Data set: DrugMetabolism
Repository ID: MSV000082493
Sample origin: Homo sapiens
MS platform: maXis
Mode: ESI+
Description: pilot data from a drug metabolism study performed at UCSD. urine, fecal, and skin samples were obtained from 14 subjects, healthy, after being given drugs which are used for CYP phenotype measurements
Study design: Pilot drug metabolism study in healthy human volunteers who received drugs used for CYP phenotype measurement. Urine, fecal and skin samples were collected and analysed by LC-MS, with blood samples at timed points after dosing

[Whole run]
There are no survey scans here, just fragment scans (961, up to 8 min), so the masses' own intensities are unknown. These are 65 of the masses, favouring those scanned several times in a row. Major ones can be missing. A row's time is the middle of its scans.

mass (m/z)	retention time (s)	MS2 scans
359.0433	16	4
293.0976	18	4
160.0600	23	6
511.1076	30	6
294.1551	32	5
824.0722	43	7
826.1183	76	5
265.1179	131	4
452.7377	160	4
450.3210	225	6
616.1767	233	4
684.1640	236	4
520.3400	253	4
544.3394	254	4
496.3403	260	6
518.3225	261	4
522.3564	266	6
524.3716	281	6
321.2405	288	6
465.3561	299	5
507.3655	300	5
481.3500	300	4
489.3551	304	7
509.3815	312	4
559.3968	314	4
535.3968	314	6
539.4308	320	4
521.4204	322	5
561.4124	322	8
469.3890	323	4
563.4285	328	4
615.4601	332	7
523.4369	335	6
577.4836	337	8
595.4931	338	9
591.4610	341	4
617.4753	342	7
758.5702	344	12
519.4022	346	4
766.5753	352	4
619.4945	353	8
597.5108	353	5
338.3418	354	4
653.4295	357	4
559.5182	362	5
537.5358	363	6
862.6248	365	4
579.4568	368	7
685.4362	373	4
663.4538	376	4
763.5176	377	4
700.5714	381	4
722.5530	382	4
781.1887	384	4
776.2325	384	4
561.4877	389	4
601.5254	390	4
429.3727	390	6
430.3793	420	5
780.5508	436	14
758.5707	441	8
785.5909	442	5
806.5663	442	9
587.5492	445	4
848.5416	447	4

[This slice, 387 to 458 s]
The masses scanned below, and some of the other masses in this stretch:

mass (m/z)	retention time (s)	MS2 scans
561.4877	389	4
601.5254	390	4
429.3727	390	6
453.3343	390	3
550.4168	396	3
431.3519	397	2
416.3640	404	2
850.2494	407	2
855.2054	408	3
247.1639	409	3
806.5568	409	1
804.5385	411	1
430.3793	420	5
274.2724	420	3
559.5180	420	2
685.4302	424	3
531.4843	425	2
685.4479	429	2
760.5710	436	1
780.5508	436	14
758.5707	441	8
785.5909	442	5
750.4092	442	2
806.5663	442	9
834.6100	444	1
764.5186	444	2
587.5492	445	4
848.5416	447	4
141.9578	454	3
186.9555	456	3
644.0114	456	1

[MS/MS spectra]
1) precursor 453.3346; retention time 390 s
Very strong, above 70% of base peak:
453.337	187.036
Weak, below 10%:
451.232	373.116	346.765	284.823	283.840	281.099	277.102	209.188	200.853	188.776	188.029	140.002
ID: Tentative composition C30H45O3+. A better scan would help confirm this.

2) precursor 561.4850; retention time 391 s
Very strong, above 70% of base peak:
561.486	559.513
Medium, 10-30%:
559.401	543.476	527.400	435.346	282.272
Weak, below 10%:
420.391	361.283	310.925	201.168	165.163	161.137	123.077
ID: Low-mass fragments fit 165.163 C12H21+. Formula: undetermined. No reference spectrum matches.

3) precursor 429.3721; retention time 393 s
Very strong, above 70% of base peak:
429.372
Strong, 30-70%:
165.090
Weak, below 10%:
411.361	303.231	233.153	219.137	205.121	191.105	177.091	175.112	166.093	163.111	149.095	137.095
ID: Composition C29H49O2+; not identified further. (p = 0.98).
Annotated peaks:
429.372 C29H49O2+ (precursor)
411.361 C29H47O+ loss of H2O
303.231 C20H31O2+ loss of C9H18
233.153 C15H21O2+ loss of C14H28
219.137 C14H19O2+
205.121 C13H17O2+
177.091 C11H13O2+
175.112 C12H15O+
165.090 C10H13O2+
163.111 C11H15O+
149.095 C10H13O+
137.095 C9H13O+

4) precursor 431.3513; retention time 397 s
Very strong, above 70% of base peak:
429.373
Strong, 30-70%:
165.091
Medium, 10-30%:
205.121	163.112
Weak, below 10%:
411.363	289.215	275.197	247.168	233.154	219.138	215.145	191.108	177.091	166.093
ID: Tentative composition C28H47O3+. A better scan would help confirm this.

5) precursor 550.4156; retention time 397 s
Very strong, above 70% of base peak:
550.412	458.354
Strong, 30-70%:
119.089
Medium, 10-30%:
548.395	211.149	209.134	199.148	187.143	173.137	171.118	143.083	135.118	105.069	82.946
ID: Low-mass fragments fit 105.069 C8H9+. Formula: undetermined. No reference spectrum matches.

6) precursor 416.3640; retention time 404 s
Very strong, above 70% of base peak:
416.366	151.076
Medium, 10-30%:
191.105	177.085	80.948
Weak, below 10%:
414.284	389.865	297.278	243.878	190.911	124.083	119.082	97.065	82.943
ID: Low-mass fragments fit 119.082 C4H11N2O2+, 97.065 C6H9O+. Formula: undetermined. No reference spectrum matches.

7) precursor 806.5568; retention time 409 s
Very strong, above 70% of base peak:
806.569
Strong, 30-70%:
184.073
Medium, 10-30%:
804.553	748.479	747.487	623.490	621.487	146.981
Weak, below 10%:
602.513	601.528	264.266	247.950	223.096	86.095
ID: A weak lead: PC 38:7, C46H78NO8P, [M+H]+. The selected precursor is its M+2 isotope peak. (p = 0.55)

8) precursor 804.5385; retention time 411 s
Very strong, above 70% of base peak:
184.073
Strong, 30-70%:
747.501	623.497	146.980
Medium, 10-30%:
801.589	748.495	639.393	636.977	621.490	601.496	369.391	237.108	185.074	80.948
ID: Tentative composition C42H79NO11P+.

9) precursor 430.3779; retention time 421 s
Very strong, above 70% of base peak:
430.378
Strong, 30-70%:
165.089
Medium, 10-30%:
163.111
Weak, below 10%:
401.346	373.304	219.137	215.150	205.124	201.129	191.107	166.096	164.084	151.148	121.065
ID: Tentative composition C29H49O2+. The selected precursor is its M+1 isotope peak.

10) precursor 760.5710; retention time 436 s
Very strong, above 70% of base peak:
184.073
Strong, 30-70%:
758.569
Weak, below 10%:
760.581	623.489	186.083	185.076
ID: A weak lead: PC 34:2, C42H80NO8P, [M+H]+. The selected precursor is its M+2 isotope peak. (p = 0.64)

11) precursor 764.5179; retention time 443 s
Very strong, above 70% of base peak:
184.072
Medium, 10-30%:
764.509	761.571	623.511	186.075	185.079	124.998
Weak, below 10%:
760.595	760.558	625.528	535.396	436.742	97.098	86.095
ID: Tentative composition C41H76NNaO8P+. (p = 0.74).
Annotated peaks:
764.509 C41H76NNaO8P+ (precursor)
623.511 C36H73NaO4P+ loss of C5H3NO4
86.095 C5H12N+

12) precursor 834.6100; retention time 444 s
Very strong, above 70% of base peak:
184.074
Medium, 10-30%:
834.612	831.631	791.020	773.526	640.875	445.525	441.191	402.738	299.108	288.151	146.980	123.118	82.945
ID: Tentative composition C47H90KNO6P+. Another ion of the same compound would help confirm this.

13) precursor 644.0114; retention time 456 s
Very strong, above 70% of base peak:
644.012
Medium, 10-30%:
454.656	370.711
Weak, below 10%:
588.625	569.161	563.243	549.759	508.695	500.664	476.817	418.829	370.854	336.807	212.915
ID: Reads as inorganic or metal-containing ion. (p = 0.65)

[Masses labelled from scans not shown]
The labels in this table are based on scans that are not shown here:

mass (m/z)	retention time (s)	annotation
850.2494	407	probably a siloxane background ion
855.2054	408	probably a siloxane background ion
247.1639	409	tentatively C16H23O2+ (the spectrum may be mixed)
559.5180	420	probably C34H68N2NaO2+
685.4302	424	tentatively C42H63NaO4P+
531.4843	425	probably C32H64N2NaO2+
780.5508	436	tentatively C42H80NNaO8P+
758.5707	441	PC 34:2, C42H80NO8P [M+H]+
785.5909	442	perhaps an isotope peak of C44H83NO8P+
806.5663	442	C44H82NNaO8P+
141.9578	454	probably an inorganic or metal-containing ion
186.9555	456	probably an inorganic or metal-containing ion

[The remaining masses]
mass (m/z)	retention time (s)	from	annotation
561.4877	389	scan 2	not assigned
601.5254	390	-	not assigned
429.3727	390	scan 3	C29H49O2+
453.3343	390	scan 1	tentatively C30H45O3+
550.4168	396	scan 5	not assigned
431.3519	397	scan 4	tentatively C28H47O3+
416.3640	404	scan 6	not assigned
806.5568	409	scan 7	perhaps an isotope peak of C46H79NO8P+
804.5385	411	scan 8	tentatively C42H79NO11P+
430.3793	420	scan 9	perhaps an isotope peak of C29H49O2+
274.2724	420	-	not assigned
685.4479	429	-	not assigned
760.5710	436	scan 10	perhaps an isotope peak of C42H81NO8P+
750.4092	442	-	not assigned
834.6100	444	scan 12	tentatively C47H90KNO6P+
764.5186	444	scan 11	tentatively C41H76NNaO8P+
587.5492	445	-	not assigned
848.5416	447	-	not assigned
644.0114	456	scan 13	probably an inorganic or metal-containing ion